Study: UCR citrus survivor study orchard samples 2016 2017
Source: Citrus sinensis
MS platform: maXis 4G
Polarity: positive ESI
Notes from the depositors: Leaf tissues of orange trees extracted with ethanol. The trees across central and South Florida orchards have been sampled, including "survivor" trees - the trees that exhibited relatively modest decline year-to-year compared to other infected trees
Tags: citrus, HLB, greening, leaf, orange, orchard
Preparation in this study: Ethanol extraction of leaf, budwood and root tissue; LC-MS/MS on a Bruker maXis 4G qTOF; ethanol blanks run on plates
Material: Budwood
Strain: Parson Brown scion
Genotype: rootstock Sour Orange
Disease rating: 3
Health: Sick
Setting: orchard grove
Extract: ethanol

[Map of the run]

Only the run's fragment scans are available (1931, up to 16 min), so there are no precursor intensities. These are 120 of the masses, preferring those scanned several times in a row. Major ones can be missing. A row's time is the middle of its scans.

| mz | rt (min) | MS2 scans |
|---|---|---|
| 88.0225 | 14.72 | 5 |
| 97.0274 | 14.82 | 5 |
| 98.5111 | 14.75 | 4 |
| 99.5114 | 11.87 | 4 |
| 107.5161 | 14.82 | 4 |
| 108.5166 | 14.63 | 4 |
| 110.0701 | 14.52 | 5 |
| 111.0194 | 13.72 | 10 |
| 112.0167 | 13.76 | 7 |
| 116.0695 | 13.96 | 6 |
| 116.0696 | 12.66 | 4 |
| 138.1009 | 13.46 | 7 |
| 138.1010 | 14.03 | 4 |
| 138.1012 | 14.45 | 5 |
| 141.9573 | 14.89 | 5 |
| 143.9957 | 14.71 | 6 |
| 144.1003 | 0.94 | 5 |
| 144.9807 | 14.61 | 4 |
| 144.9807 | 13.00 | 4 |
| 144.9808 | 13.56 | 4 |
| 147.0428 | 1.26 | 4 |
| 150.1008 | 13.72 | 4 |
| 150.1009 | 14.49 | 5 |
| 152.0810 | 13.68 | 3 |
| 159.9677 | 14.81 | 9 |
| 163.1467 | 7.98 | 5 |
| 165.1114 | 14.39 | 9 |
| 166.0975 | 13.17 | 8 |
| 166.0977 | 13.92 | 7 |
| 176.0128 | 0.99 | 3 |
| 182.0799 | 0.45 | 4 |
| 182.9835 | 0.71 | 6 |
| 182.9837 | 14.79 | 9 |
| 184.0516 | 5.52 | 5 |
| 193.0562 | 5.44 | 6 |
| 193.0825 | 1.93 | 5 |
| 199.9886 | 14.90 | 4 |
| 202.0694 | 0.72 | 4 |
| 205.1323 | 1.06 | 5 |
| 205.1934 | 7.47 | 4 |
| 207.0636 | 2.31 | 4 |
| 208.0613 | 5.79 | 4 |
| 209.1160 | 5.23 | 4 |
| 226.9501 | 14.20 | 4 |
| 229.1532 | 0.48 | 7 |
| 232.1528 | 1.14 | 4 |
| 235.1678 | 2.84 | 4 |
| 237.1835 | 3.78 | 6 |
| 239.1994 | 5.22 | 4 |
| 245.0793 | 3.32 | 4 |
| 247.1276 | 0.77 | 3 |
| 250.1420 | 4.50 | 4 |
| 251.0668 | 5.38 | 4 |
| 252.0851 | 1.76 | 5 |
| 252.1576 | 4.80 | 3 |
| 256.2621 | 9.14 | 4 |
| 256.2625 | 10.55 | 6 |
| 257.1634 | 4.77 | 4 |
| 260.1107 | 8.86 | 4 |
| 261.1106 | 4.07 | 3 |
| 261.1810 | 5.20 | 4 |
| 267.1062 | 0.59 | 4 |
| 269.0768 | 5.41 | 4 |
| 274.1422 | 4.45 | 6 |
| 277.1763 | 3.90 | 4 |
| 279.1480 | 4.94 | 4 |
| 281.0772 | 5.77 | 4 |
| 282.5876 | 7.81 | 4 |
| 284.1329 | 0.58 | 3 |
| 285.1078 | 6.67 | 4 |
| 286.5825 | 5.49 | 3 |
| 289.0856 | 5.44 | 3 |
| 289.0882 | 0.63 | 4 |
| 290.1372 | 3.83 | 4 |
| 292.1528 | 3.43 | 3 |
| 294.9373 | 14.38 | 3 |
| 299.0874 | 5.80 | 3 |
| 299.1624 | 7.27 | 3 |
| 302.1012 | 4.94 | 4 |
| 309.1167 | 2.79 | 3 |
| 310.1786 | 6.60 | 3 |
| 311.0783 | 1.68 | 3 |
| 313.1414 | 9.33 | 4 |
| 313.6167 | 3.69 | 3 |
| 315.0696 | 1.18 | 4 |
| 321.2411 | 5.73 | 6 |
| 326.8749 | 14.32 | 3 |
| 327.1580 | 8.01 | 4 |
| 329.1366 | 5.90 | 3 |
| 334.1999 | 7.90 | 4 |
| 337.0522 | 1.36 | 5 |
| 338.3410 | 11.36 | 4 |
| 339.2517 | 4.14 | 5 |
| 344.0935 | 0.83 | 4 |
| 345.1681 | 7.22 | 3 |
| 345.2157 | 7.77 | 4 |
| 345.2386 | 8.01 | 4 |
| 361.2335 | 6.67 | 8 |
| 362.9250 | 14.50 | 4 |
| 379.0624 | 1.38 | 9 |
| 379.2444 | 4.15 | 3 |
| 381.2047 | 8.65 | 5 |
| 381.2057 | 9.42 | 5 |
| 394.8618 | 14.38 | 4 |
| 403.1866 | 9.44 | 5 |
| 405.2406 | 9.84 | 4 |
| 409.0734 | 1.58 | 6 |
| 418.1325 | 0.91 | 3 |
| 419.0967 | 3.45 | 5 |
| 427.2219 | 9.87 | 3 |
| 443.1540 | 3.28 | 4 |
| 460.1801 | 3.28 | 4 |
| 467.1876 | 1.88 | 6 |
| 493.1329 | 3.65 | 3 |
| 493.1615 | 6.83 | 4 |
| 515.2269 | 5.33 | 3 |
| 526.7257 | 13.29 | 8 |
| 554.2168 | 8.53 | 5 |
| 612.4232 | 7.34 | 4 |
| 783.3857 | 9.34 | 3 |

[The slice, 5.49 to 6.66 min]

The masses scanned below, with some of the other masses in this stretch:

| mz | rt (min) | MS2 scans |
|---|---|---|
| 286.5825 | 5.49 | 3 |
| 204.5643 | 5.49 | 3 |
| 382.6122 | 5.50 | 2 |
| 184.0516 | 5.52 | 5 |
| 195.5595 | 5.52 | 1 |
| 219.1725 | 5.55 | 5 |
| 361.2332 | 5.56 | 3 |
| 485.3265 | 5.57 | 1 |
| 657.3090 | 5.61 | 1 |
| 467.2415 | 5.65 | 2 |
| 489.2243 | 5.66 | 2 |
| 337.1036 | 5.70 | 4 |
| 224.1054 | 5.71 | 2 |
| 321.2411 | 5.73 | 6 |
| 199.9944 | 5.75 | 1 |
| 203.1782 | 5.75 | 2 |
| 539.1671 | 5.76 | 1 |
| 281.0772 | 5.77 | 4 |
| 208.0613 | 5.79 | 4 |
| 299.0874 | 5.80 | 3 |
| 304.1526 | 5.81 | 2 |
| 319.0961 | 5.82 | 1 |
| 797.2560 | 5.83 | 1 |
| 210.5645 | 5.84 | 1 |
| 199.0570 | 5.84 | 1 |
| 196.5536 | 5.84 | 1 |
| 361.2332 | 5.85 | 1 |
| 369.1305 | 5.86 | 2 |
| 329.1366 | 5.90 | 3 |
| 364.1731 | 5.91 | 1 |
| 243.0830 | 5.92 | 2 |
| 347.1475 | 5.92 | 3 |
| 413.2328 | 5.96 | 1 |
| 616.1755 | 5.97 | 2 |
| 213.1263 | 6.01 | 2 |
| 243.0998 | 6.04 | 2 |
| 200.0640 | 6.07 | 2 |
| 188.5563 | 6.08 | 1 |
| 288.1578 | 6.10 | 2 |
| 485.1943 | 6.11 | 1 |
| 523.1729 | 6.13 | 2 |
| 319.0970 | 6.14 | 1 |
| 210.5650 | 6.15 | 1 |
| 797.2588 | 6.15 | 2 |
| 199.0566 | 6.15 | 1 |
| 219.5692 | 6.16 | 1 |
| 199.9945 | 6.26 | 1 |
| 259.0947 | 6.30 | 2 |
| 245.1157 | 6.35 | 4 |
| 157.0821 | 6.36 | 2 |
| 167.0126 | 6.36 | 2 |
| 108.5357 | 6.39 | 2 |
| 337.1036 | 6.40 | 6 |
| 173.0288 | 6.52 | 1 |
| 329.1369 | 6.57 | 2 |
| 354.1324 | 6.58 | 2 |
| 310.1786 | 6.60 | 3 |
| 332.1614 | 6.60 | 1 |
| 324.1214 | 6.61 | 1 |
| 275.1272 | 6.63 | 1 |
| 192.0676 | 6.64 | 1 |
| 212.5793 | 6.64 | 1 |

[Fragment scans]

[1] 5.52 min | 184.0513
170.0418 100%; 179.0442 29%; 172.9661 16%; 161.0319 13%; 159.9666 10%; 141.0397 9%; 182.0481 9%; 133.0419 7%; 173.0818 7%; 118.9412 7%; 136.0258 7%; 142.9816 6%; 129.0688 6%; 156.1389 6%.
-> Unassigned.

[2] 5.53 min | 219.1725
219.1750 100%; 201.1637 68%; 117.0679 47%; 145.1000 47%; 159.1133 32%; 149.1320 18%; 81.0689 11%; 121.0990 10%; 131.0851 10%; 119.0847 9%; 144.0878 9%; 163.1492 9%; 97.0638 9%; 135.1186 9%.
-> By mass alone: 145.1000 C11H13+, 119.0847 C9H11+, 97.0638 C6H9O+, 81.0689 C6H9+.

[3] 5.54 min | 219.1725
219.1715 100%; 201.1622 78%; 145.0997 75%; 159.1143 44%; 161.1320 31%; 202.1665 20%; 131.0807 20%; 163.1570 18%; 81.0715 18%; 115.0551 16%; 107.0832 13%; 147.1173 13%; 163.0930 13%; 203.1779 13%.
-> Ion formula C15H23O+; adduct and structure open.

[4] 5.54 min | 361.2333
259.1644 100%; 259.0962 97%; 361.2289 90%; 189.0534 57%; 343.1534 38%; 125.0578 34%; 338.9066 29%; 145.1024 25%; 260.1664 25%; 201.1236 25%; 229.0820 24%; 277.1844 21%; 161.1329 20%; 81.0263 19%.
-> No annotation.

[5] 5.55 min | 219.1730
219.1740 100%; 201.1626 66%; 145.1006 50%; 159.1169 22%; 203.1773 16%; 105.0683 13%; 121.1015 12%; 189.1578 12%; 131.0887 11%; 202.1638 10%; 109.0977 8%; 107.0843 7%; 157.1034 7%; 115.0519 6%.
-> Losses from the precursor: H2O to 201.1626. By mass alone: 107.0843 C8H11+.

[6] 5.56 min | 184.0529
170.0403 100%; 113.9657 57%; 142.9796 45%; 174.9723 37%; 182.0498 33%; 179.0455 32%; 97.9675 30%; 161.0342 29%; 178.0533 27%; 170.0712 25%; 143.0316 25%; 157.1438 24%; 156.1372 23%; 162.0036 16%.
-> Not annotated.

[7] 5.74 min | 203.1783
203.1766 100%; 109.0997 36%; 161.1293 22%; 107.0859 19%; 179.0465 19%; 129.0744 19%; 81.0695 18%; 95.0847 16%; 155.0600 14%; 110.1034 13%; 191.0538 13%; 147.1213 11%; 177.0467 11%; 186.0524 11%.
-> Ion formula C15H23+; adduct and structure open.

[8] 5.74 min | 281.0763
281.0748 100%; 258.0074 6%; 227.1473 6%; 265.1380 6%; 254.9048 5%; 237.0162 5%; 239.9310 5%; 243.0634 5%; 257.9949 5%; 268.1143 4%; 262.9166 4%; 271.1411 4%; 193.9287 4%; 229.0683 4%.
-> Best ion formula, uncertain: C15H14NaO4+. A better scan would help confirm this.

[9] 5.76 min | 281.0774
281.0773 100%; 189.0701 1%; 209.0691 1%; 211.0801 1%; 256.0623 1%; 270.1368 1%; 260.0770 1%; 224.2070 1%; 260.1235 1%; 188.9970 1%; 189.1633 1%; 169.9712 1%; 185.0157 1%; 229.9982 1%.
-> Best ion formula, uncertain: C15H14NaO4+. A better scan would help confirm this.

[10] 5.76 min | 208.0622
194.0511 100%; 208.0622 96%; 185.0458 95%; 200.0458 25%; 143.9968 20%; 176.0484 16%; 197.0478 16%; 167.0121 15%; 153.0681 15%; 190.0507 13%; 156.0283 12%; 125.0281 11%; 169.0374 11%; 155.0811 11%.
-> Losses from the precursor: H2O to 190.0507.

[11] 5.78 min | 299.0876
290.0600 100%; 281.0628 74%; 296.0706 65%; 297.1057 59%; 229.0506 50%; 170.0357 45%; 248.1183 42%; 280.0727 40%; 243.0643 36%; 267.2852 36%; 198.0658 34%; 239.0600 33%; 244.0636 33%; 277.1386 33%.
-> Best ion formula, uncertain: C15H16NaO5+. A better scan would help confirm this. Some main peaks are unassigned, so the spectrum may be mixed.

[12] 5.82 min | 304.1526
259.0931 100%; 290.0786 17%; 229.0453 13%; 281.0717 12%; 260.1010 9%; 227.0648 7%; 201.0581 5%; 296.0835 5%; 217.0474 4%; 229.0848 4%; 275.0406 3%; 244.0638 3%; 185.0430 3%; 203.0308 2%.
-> Best ion formula, uncertain: C17H22NO4+. Some main peaks are unassigned, so the spectrum may be mixed.

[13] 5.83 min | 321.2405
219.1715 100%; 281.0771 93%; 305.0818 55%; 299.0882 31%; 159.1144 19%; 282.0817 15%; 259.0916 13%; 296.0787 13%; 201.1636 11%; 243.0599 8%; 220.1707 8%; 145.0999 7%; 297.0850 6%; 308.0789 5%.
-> Ion formula C20H33O3+; adduct and structure open. A better scan would help confirm this. Some main peaks are unassigned, so the spectrum may be mixed.

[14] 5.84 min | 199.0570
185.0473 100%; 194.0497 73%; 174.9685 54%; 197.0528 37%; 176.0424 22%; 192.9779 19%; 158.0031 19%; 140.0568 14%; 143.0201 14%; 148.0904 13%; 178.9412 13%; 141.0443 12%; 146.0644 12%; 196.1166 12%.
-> No annotation.

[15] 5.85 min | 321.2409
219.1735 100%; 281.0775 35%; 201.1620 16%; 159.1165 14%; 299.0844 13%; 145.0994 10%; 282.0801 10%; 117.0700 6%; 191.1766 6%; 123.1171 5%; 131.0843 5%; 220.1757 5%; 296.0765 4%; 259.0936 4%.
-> Ion formula C20H33O3+; adduct and structure open. A better scan would help confirm this.

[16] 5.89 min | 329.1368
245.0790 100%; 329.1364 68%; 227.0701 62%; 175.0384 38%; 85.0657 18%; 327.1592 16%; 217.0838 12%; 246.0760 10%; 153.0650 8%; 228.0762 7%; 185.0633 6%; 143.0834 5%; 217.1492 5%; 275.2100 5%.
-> Likely formula C19H20O5 ([M+H]+, ion C19H21O5+). A better scan would help confirm this.
Annotated peaks:
m/z 143.0834 C11H11+ (loss of C8H10O5)
m/z 175.0384 C10H7O3+ (loss of C9H14O2)
m/z 217.0838 C13H13O3+ (loss of C6H8O2)
m/z 245.0790 C14H13O4+ (loss of C5H8O)
m/z 329.1364 C19H21O5+ precursor

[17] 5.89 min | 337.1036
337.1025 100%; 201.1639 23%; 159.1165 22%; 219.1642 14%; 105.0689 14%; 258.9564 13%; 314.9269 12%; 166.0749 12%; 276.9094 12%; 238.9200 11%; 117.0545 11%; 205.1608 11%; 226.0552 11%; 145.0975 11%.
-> Best ion formula, uncertain: C18H18NaO5+. Another ion of the same compound would help confirm this.

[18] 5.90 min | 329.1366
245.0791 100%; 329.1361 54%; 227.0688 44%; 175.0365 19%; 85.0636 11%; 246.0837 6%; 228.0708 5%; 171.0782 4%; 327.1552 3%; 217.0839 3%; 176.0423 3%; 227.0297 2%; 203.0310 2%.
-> Ion formula C19H21O5+; adduct and structure open.
Structure candidates for C19H22O6 [M+H-H2O]+, most likely first:
CC(C)CC(=O)OC1C(O)c2c(ccc3ccc(=O)oc23)OC1(C)C (0.13)
not listed (0.87)
Annotated peaks:
m/z 85.0636 C5H9O+
m/z 171.0782 C12H11O+ (loss of C7H10O4)
m/z 175.0365 C10H7O3+ (loss of C9H14O2)
m/z 227.0688 C14H11O3+ (loss of C5H10O2)
m/z 245.0791 C14H13O4+ (loss of C5H8O)
m/z 329.1361 C19H21O5+ precursor

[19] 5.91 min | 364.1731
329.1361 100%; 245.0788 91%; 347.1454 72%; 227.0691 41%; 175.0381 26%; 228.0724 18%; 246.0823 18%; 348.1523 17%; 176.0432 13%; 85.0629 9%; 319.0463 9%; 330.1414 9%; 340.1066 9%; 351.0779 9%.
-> [M+NH4]+ of C19H22O6; a weak lead is CC(C)CC(=O)OC1C(O)c2c(ccc3ccc(=O)oc23)OC1(C)C or something close to it. Likely class: Coumarins and derivatives.
Structure candidates for C19H22O6 [M+NH4]+, most likely first:
CC(C)CC(=O)OC1C(O)c2c(ccc3ccc(=O)oc23)OC1(C)C (0.34)
CC(C)CC(=O)OC1c2c(ccc3ccc(=O)oc23)OC(C)(C)C1O (0.08)
CCC(C)C(=O)OC1C(O)c2c(ccc3ccc(=O)oc23)OC1(C)C (0.06)
CCC(C)C(=O)OC1c2c(ccc3ccc(=O)oc23)OC(C)(C)C1O (0.03)
not listed (0.49)
Annotated peaks:
m/z 175.0381 C10H7O3+ (loss of C9H19NO3)
m/z 245.0788 C14H13O4+ (loss of C5H13NO2)
m/z 329.1361 C19H21O5+ (loss of H2O + NH3)
m/z 347.1454 C19H23O6+ (loss of NH3)
m/z 348.1523 C19H24O6+•

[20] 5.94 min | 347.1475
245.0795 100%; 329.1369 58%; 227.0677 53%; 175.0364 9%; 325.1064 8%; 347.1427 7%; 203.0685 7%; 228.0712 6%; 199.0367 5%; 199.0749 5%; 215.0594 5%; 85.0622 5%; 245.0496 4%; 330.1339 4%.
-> Appears at about the same time as scan 19, and the two masses fit one molecule, C19H22O6, as [M+NH4]+ there and [M+H]+ here. The ion is then C19H23O6+.
Structure candidates for C19H22O6 [M+H]+, most likely first:
CC(C)CC(=O)OC1C(O)c2c(ccc3ccc(=O)oc23)OC1(C)C (0.31)
CCC(C)C(=O)OC1C(O)c2c(ccc3ccc(=O)oc23)OC1(C)C (0.05)
not listed (0.64)
Annotated peaks:
m/z 175.0364 C10H7O3+ (loss of C9H16O3)
m/z 199.0367 C12H7O3+ (loss of C7H16O3)
m/z 203.0685 C12H11O3+ (loss of C7H12O3)
m/z 227.0677 C14H11O3+ (loss of C5H12O3)
m/z 245.0795 C14H13O4+ (loss of C5H10O2)
m/z 347.1427 C19H23O6+ precursor

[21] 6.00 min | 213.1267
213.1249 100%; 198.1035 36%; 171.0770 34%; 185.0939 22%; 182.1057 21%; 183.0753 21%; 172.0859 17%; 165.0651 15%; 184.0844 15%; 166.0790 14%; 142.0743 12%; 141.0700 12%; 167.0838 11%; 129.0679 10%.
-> Best ion formula, uncertain: C15H17O+.

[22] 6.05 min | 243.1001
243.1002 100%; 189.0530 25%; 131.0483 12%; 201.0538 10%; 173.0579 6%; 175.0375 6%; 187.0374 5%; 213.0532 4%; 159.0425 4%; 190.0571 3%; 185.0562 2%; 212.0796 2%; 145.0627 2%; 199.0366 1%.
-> Ion formula C15H15O3+; adduct and structure open.
Annotated peaks:
m/z 131.0483 C9H7O+ (loss of C6H8O2)
m/z 145.0627 C10H9O+ (loss of C5H6O2)
m/z 159.0425 C10H7O2+ (loss of C5H8O)
m/z 173.0579 C11H9O2+ (loss of C4H6O)
m/z 175.0375 C10H7O3+ (loss of C5H8)
m/z 187.0374 C11H7O3+ (loss of C4H8)
m/z 189.0530 C11H9O3+ (loss of C4H6)
m/z 199.0366 C12H7O3+ (loss of C3H8)
m/z 201.0538 C12H9O3+ (loss of C3H6)
m/z 213.0532 C13H9O3+ (loss of C2H6)
m/z 243.1002 C15H15O3+ precursor

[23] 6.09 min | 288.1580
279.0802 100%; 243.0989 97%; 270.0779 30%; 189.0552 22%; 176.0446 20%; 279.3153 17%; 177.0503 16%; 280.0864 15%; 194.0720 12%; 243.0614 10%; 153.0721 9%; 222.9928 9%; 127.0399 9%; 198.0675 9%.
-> Best ion formula, uncertain: C17H22NO3+.

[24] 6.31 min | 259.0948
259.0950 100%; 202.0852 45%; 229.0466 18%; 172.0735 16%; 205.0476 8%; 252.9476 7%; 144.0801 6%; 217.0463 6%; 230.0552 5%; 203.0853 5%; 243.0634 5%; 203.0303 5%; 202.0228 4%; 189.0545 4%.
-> Likely formula C15H14O4 ([M+H]+, ion C15H15O4+).

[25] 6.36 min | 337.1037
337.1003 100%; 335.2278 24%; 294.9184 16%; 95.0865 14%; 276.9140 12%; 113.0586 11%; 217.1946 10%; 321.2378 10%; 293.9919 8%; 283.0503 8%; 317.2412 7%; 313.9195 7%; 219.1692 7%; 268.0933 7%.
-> Best ion formula, uncertain: C18H18NaO5+. Another ion of the same compound would help confirm this.

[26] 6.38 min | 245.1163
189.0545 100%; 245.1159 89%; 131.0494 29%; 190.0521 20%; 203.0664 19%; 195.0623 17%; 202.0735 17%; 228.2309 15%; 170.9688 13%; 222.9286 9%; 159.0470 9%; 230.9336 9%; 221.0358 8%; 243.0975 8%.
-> Best ion formula, uncertain: C15H17O3+.

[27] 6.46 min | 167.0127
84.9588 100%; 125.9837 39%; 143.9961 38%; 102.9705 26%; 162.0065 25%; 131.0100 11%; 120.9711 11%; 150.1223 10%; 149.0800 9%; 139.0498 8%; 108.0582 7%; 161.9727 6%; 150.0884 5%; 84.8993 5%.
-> Probably not a sample metabolite as such: manganese adduct ion, MnC6H10NO+.

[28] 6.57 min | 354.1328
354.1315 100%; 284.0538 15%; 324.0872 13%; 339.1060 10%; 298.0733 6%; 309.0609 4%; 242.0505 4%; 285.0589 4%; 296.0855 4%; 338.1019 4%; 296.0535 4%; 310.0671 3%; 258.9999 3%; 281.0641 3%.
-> Ion formula C20H20NO5+; adduct and structure open. A better scan would help confirm this.

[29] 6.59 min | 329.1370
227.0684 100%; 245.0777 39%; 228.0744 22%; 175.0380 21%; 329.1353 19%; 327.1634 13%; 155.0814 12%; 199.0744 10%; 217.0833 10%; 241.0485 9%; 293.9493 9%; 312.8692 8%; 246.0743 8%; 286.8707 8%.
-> Best ion formula, uncertain: C19H21O5+. A better scan would help confirm this.
Annotated peaks:
m/z 175.0380 C10H7O3+ (loss of C9H14O2)
m/z 199.0744 C13H11O2+ (loss of C6H10O3)
m/z 217.0833 C13H13O3+ (loss of C6H8O2)
m/z 227.0684 C14H11O3+ (loss of C5H10O2)
m/z 245.0777 C14H13O4+ (loss of C5H8O)
m/z 329.1353 C19H21O5+ precursor

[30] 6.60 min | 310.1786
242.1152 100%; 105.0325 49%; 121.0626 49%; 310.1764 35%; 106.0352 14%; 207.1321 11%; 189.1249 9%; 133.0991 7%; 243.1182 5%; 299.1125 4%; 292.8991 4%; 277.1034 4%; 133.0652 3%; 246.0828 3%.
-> Best ion formula, uncertain: C20H24NO2+. A better scan would help confirm this.
Annotated peaks:
m/z 105.0325 C7H5O+
m/z 133.0991 C10H13+ (loss of C10H11NO2)
m/z 189.1249 C13H17O+ (loss of C7H7NO)
m/z 242.1152 C15H16NO2+ (loss of C5H8)
m/z 310.1764 C20H24NO2+ precursor

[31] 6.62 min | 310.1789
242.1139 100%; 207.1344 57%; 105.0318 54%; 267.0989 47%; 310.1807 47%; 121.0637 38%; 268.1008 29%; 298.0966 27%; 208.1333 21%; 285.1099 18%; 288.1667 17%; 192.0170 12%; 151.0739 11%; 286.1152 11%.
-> Best ion formula, uncertain: C20H24NO2+. A better scan would help confirm this. Some main peaks are unassigned, so the spectrum may be mixed.

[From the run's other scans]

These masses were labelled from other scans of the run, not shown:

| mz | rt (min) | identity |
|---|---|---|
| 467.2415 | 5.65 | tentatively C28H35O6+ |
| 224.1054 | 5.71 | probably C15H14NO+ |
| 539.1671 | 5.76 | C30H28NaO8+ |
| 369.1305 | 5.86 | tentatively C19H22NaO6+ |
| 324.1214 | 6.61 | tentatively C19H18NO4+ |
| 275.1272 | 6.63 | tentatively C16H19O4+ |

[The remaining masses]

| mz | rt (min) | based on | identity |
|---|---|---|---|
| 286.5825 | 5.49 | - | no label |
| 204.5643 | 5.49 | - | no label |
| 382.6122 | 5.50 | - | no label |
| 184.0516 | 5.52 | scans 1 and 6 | no label |
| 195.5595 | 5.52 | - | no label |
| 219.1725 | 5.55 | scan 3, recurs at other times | probably C15H23O+ (perhaps background, or a peak's tail) |
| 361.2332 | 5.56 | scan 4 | no label |
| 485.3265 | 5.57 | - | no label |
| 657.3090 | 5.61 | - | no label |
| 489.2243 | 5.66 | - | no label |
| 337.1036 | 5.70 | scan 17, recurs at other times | tentatively C18H18NaO5+ (perhaps background, or a peak's tail) |
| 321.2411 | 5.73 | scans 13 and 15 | probably C20H33O3+ (the spectrum may be mixed) |
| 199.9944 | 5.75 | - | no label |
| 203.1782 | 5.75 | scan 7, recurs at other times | probably C15H23+ (perhaps background, or a peak's tail) |
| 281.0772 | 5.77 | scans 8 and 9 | tentatively C15H14NaO4+ |
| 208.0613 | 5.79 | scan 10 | no label |
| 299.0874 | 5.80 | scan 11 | tentatively C15H16NaO5+ (the spectrum may be mixed) |
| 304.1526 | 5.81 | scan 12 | tentatively C17H22NO4+ (the spectrum may be mixed) |
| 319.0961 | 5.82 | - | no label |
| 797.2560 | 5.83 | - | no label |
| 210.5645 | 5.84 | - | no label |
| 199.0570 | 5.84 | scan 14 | no label |
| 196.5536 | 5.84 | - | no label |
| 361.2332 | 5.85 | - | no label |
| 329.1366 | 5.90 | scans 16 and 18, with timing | probably [M+H-H2O]+ of the molecule that gives 364.1731 (C19H22O6) |
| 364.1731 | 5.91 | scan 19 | tentatively CC(C)CC(=O)OC1C(O)c2c(ccc3ccc(=O)oc23)OC1(C)C or an isomer, C19H22O6 [M+NH4]+ |
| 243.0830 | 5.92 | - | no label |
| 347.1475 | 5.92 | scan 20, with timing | probably [M+H]+ of the molecule that gives 364.1731 (C19H22O6) |
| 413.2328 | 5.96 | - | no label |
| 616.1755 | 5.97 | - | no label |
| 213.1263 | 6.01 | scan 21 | tentatively C15H17O+ |
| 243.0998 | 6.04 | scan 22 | C15H15O3+ |
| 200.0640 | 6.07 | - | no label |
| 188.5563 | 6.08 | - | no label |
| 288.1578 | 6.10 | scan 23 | tentatively C17H22NO3+ |
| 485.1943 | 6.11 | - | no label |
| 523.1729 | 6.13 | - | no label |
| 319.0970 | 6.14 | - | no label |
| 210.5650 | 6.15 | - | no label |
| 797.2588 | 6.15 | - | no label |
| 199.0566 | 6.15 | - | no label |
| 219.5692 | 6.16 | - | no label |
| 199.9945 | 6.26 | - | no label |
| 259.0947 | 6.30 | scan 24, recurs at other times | probably C15H14O4 [M+H]+ (perhaps background, or a peak's tail) |
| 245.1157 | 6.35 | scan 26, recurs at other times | tentatively C15H17O3+ (perhaps background, or a peak's tail) |
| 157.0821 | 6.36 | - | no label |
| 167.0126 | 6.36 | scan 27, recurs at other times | probably a manganese adduct ion (perhaps background, or a peak's tail) |
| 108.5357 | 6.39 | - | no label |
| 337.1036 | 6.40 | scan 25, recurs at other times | tentatively C18H18NaO5+ (perhaps background, or a peak's tail) |
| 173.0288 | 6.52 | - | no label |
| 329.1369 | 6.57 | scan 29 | tentatively C19H21O5+ |
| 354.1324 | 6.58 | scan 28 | probably C20H20NO5+ |
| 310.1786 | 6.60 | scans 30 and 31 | tentatively C20H24NO2+ |
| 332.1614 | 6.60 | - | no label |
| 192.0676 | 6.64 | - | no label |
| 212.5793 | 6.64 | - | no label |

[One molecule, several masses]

- At 5.91 min, 3 masses probably come from one molecule, tentatively CC(C)CC(=O)OC1C(O)c2c(ccc3ccc(=O)oc23)OC1(C)C or an isomer (C19H22O6): 364.1731 [M+NH4]+, 347.1475 [M+H]+ and 329.1366 [M+H-H2O]+.